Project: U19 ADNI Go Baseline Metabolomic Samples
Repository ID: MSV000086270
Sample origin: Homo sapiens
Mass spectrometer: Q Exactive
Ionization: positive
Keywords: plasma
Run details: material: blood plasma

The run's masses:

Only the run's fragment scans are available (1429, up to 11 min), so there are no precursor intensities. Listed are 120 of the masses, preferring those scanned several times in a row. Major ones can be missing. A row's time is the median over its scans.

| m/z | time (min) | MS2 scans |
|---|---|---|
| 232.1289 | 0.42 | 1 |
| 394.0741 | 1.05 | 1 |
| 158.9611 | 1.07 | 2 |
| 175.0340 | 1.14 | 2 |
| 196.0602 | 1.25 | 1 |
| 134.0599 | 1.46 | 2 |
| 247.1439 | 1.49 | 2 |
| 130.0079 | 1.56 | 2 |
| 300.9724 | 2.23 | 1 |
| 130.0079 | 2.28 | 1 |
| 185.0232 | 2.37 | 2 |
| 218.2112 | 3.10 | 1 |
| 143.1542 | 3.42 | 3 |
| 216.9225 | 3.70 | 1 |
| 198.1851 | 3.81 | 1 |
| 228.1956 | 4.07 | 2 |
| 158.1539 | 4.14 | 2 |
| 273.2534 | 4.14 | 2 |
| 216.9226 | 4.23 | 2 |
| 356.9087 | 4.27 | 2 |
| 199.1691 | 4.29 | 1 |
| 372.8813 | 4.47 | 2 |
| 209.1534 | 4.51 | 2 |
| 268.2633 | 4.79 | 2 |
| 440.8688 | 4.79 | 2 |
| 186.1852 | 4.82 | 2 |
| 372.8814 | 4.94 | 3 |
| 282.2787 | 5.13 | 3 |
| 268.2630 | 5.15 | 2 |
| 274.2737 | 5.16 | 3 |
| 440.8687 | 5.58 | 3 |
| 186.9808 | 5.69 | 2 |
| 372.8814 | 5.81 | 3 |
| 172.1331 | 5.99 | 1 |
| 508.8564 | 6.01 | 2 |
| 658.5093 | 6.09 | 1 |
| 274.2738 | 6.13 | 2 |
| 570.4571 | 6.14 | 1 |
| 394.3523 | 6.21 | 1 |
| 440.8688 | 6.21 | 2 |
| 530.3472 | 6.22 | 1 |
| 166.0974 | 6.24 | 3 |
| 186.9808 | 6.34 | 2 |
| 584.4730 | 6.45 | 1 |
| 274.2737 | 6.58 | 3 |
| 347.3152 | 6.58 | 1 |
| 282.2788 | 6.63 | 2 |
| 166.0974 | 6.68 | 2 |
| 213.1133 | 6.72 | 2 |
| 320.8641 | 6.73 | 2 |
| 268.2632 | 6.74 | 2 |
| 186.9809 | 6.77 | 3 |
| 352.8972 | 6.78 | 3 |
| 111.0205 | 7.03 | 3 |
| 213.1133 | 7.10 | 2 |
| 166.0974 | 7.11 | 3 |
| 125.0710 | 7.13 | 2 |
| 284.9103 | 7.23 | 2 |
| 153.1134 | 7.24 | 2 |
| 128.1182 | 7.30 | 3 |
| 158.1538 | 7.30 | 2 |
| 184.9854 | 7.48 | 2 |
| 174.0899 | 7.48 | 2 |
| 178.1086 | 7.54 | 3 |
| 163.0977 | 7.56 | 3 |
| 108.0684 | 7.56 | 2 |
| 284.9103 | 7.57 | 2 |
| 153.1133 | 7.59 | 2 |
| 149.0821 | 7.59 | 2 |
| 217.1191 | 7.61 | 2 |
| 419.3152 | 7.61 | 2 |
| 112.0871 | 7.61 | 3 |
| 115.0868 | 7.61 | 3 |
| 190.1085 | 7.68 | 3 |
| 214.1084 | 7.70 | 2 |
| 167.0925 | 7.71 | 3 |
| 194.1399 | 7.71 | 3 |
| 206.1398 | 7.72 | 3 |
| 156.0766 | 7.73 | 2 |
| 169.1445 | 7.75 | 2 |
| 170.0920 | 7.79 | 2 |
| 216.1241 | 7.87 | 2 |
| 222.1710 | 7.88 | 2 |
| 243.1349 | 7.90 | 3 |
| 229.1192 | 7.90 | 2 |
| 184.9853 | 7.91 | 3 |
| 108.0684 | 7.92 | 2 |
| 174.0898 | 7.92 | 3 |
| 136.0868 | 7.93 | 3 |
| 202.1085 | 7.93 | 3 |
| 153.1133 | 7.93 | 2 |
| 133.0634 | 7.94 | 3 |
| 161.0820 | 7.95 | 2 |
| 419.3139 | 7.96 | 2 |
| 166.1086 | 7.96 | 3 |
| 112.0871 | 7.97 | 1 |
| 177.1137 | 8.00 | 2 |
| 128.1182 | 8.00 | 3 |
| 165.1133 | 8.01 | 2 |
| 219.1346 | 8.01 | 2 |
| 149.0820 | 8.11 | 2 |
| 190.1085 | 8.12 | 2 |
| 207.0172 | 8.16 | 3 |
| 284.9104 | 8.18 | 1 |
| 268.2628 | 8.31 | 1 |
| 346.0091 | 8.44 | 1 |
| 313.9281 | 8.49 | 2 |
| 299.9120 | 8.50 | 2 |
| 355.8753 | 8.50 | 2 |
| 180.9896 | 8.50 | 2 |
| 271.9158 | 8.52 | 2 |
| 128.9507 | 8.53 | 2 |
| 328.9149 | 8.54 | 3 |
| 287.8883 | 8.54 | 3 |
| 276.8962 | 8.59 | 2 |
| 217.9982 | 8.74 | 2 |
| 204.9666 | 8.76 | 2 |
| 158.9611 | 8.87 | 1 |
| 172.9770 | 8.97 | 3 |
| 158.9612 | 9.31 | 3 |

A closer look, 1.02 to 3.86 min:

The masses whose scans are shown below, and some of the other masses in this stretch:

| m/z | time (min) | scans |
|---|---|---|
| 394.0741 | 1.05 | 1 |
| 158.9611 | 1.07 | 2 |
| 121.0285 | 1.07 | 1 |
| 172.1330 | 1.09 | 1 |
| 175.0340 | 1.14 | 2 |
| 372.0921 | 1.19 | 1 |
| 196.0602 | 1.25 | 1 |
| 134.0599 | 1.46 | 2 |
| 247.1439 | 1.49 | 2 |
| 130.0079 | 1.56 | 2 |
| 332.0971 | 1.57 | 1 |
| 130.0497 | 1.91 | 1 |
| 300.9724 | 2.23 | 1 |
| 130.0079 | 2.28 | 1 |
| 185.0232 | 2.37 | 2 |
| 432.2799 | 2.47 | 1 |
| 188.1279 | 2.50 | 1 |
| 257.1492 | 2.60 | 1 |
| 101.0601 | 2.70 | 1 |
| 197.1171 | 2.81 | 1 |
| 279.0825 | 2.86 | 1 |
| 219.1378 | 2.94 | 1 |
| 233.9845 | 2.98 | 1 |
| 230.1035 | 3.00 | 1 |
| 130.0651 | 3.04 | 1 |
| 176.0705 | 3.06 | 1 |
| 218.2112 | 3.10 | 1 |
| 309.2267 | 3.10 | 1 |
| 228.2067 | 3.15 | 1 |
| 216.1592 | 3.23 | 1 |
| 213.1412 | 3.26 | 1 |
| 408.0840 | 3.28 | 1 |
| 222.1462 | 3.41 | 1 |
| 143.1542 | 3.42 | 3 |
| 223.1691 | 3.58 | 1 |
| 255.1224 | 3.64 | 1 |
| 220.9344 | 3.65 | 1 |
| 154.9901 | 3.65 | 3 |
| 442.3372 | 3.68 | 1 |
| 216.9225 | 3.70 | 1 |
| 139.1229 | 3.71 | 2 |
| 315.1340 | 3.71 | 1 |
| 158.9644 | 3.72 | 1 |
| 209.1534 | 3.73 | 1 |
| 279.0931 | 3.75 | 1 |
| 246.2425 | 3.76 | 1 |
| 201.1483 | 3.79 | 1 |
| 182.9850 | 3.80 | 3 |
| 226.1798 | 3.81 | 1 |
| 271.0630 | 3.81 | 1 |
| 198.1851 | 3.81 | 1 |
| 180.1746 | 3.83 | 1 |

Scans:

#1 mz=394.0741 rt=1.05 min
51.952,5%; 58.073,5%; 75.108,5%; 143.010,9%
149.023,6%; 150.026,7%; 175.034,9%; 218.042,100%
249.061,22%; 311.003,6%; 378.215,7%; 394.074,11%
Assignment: C15H17NNaO10+; most likely C15H17NO10 as [M+Na]+. No structure assigned. Estimated probability 0.94.
Chance of each structure for C15H17NO10 [M+Na]+:
0.20 O=C(O)CNC(=O)c1ccccc1OC1OC(C(=O)O)C(O)C(O)C1O
0.04 salicyluric beta-glucuronide, O=C(CNC(=O)c1ccccc1O)OC1OC(C(=O)O)C(O)C(O)C1O
0.76 other
Peak assignments:
394.074: C15H17NNaO10+ (precursor)
311.003: C12H7O10+
249.061: C9H13O8+
218.042: C9H9NNaO4+
149.023: C8H5O3+
143.010: C7H4NaO2+

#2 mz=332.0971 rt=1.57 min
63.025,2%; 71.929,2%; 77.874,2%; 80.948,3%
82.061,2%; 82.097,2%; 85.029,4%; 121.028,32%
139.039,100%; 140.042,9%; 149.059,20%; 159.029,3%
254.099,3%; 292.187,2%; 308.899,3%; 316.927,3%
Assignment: C13H18NO9+; most likely C13H14O9 as [M+NH4]+. No structure assigned. Estimated probability 0.98.
Chance of each structure for C13H14O9 [M+NH4]+:
0.24 1-Salicylate glucuronide, O=C(O)c1ccccc1OC1OC(C(=O)O)C(O)C(O)C1O
0.13 Salicylacyl glucuronide, O=C(OC1OC(C(=O)O)C(O)C(O)C1O)c1ccccc1O
0.05 O=C(O)c1ccc(OC2OC(C(=O)O)C(O)C(O)C2O)cc1
0.58 other
Peak assignments:
149.059: C9H9O2+
139.039: C7H7O3+
121.028: C7H5O2+

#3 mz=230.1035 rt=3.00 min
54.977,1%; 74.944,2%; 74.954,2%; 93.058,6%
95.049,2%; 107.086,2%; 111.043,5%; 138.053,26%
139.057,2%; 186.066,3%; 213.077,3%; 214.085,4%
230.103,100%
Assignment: Ion formula probably C11H12N5O+. Estimated probability 0.79.
Peak assignments:
230.103: C11H12N5O+ (precursor)
214.085: C11H10N4O+•
213.077: C11H9N4O+ loss of NH3
186.066: C10H8N3O+ loss of CH4N2
138.053: C5H6N4O+•
111.043: C4H5N3O+•
107.086: C8H11+
95.049: C6H7O+
93.058: C6H7N+•

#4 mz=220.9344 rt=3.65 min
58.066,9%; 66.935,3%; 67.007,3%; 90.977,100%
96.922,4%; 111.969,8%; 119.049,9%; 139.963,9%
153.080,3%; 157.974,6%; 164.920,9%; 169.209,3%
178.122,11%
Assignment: Likely inorganic or metal-containing ion. Estimated probability 0.80.

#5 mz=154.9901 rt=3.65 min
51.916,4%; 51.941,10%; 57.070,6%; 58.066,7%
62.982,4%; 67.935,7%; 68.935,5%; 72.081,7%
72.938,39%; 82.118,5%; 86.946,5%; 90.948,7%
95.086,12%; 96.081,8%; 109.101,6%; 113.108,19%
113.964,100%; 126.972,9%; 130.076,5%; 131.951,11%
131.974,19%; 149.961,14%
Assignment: Likely inorganic or metal-containing ion. Estimated probability 0.80.

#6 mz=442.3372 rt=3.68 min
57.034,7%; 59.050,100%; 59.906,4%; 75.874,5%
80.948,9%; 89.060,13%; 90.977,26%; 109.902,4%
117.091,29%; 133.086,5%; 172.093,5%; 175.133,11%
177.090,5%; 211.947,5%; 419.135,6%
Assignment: [M+NH4]+ of C21H44O8; best candidate, uncertain: PPG (7), CC(O)COC(C)COC(C)COC(C)COC(C)COC(C)COC(C)CO. Estimated probability 0.65.
Chance of each structure for C21H44O8 [M+NH4]+:
0.65 PPG (7), CC(O)COC(C)COC(C)COC(C)COC(C)COC(C)COC(C)CO
0.06 CC(O)COCC(C)OCC(C)OCC(C)OCC(C)OCC(C)OCC(C)O
0.29 other
Peak assignments:
175.133: C9H19O3+
133.086: C6H13O3+
117.091: C6H13O2+
89.060: C4H9O2+
59.050: C3H7O+
57.034: C3H5O+

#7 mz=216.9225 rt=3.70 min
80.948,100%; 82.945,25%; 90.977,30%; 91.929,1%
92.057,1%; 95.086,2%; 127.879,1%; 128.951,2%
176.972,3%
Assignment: Likely salt cluster ion: C2O2ClF3Na3+. Estimated probability 0.97.

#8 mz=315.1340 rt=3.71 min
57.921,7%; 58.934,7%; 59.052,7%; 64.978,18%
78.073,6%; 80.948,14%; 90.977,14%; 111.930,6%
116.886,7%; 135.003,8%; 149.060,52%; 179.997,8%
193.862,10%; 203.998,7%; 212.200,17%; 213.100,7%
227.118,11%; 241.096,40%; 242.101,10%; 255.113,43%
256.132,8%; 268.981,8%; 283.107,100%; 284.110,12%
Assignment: Ion formula probably C17H19N2O4+. Estimated probability 0.59.
Chance of each structure for C17H18N2O4 [M+H]+:
0.13 DMCM, CCc1c(C(=O)OC)ncc2[nH]c3cc(OC)c(OC)cc3c12
0.87 other
Peak assignments:
283.107: C16H15N2O3+ loss of CH4O
255.113: C15H15N2O2+ loss of C2H4O2
227.118: C14H15N2O+ loss of C3H4O3
149.060: C9H9O2+

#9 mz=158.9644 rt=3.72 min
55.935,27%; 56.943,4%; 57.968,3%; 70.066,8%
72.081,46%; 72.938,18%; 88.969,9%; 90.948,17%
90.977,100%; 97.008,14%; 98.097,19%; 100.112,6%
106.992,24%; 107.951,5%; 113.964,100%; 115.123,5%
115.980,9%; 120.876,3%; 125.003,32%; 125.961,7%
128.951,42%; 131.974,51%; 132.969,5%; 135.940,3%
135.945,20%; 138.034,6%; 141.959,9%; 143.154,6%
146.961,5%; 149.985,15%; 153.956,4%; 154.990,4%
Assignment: Likely salt cluster ion. Estimated probability 0.80.

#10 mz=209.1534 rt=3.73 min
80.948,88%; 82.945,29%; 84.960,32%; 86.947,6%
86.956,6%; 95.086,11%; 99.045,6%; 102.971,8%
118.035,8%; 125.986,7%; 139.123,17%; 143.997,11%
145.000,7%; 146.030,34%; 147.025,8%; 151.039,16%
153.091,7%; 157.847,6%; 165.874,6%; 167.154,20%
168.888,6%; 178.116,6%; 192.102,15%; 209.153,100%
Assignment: Composition C13H21O2+; not identified further. This scan alone may not settle the call. Some main peaks are unassigned, so the spectrum may be mixed.

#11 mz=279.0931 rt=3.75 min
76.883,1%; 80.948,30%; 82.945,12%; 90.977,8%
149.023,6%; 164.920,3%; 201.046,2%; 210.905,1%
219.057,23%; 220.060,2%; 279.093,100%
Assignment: Composition C18H16OP+; not identified further. This scan alone may not settle the call.

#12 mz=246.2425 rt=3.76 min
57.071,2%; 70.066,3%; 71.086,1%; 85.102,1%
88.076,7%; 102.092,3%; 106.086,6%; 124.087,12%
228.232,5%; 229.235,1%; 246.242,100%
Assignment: Composition C14H32NO2+; not identified further. Estimated probability 1.00.
Peak assignments:
246.242: C14H32NO2+ (precursor)
228.232: C14H30NO+ loss of H2O
85.102: C6H13+
71.086: C5H11+
57.071: C4H9+

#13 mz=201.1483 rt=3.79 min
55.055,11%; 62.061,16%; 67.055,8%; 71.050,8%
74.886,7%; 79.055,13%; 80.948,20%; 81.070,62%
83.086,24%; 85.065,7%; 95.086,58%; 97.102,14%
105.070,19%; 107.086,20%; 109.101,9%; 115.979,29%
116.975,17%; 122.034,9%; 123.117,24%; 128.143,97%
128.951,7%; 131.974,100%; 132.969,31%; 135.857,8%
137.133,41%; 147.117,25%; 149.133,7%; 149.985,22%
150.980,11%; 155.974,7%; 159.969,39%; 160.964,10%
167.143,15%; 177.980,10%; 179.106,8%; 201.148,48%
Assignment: C11H21O3+; most likely C11H20O3 as [M+H]+. No structure assigned. Some main peaks are unassigned, so the spectrum may be mixed.

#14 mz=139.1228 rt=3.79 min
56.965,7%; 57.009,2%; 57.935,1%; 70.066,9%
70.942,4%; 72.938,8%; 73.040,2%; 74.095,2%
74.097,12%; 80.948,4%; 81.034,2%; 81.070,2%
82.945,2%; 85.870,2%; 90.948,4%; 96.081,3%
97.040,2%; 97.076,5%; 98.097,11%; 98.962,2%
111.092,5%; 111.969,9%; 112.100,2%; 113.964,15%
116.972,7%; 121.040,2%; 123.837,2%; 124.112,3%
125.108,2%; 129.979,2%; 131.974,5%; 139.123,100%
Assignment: Ion formula probably C8H15N2+. This spectrum alone may not be enough to confirm it.

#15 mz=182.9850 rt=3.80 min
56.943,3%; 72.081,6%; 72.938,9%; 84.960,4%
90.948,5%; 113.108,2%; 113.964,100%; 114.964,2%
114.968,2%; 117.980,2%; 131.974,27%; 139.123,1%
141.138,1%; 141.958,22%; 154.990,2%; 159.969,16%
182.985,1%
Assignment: Likely inorganic or metal-containing ion. Estimated probability 0.80.

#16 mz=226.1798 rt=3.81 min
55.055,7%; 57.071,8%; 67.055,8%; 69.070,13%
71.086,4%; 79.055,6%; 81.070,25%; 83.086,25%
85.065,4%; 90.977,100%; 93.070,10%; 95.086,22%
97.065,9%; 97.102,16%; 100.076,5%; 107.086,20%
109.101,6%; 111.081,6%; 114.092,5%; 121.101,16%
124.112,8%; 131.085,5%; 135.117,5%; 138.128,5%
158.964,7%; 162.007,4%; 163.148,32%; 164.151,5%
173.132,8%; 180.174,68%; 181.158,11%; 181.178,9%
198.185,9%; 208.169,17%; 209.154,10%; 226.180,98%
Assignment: Ion formula probably C13H24NO2+. Estimated probability 0.88.
Peak assignments:
226.180: C13H24NO2+ (precursor)
209.154: C13H21O2+ loss of NH3
208.169: C13H22NO+ loss of H2O
198.185: C12H24NO+ loss of CO
181.158: C12H21O+ loss of CH3NO
180.174: C12H22N+ loss of CH2O2
173.132: C13H17+ loss of 2 H2O + NH3
163.148: C12H19+ loss of CH5NO2
138.128: C9H16N+ loss of C4H8O2
135.117: C10H15+ loss of C3H9NO2
131.085: C10H11+
124.112: C8H14N+
121.101: C9H13+
114.092: C6H12NO+
111.081: C7H11O+
109.101: C8H13+
107.086: C8H11+
100.076: C5H10NO+
97.102: C7H13+
97.065: C6H9O+
95.086: C7H11+
93.070: C7H9+
85.065: C5H9O+
83.086: C6H11+
81.070: C6H9+
79.055: C6H7+
71.086: C5H11+
69.070: C5H9+
67.055: C5H7+
57.071: C4H9+
55.055: C4H7+

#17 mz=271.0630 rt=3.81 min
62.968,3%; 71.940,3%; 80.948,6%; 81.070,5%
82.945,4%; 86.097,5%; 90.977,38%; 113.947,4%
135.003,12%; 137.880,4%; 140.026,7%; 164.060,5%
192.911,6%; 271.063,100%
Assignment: Composition C15H12ClN2O+; not identified further. This scan alone may not settle the call.

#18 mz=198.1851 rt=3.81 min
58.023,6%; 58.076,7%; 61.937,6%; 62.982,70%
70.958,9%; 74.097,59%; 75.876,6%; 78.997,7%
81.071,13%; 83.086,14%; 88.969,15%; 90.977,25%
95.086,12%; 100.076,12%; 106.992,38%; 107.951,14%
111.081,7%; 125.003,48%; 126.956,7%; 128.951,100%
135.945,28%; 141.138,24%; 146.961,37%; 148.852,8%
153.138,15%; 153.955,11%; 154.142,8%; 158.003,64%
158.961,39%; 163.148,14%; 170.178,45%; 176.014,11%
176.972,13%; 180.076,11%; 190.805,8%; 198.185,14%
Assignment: Composition C12H24NO+; not identified further. This scan alone may not settle the call. Some main peaks are unassigned, so the spectrum may be mixed.

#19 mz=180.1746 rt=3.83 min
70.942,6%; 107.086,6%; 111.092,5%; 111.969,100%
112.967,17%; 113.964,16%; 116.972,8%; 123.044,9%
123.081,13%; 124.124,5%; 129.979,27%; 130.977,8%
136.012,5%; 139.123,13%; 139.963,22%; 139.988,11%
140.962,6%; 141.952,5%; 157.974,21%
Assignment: Composition C12H22N+; not identified further. This scan alone may not settle the call. Some main peaks are unassigned, so the spectrum may be mixed.

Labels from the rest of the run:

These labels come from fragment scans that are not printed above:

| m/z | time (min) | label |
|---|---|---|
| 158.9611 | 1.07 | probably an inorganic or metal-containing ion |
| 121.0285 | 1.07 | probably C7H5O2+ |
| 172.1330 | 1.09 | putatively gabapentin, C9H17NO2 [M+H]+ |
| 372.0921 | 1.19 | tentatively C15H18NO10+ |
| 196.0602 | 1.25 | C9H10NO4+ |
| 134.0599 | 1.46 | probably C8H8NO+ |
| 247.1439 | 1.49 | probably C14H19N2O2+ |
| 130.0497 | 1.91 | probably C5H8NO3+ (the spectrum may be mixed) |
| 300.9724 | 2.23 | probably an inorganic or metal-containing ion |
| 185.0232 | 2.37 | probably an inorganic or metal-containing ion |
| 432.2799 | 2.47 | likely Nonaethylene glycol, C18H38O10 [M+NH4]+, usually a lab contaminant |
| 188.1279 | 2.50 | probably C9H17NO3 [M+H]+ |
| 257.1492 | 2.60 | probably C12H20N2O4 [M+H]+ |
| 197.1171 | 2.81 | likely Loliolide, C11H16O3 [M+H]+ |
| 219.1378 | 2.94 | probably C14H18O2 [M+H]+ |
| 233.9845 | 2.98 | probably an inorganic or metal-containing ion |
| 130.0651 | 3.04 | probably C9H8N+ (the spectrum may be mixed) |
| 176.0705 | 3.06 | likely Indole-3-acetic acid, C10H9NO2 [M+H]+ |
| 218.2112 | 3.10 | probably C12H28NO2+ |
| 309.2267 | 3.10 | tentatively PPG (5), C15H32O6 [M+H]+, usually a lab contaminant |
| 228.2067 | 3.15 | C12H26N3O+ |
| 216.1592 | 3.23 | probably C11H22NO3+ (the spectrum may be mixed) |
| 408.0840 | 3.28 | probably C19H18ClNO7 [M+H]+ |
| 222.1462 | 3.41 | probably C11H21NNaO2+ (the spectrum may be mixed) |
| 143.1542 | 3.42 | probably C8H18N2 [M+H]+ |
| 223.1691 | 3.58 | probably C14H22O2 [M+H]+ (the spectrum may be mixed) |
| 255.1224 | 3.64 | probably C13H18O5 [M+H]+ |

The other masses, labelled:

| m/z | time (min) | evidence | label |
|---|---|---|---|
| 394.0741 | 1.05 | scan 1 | probably C15H17NO10 [M+Na]+ |
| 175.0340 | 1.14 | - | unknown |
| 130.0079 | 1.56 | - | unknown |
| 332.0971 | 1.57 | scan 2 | probably C13H14O9 [M+NH4]+ |
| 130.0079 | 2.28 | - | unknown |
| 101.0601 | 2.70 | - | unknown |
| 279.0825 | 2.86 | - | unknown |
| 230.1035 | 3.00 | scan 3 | tentatively C11H12N5O+ |
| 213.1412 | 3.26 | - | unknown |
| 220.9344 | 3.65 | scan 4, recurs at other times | probably an inorganic or metal-containing ion (perhaps background, or a peak's tail) |
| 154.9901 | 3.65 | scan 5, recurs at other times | probably an inorganic or metal-containing ion (perhaps background, or a peak's tail) |
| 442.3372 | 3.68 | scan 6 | tentatively PPG (7), C21H44O8 [M+NH4]+, usually a lab contaminant |
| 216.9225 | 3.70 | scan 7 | probably a salt cluster ion |
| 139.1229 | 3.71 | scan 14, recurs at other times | tentatively C8H15N2+ (perhaps background, or a peak's tail) |
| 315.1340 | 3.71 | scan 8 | tentatively C17H19N2O4+ |
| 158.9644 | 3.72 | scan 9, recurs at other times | probably a salt cluster ion (perhaps background, or a peak's tail) |
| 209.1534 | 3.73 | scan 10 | probably C13H21O2+ (the spectrum may be mixed) |
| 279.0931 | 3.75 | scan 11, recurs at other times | probably C18H16OP+ (perhaps background, or a peak's tail) |
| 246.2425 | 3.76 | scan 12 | C14H32NO2+ |
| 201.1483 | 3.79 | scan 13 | probably C11H20O3 [M+H]+ (the spectrum may be mixed) |
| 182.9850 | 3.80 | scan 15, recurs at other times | probably an inorganic or metal-containing ion (perhaps background, or a peak's tail) |
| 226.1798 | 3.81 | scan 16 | tentatively C13H24NO2+ |
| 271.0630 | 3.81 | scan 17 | probably C15H12ClN2O+ |
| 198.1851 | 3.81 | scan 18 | probably C12H24NO+ (the spectrum may be mixed) |
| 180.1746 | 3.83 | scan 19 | probably C12H22N+ (the spectrum may be mixed) |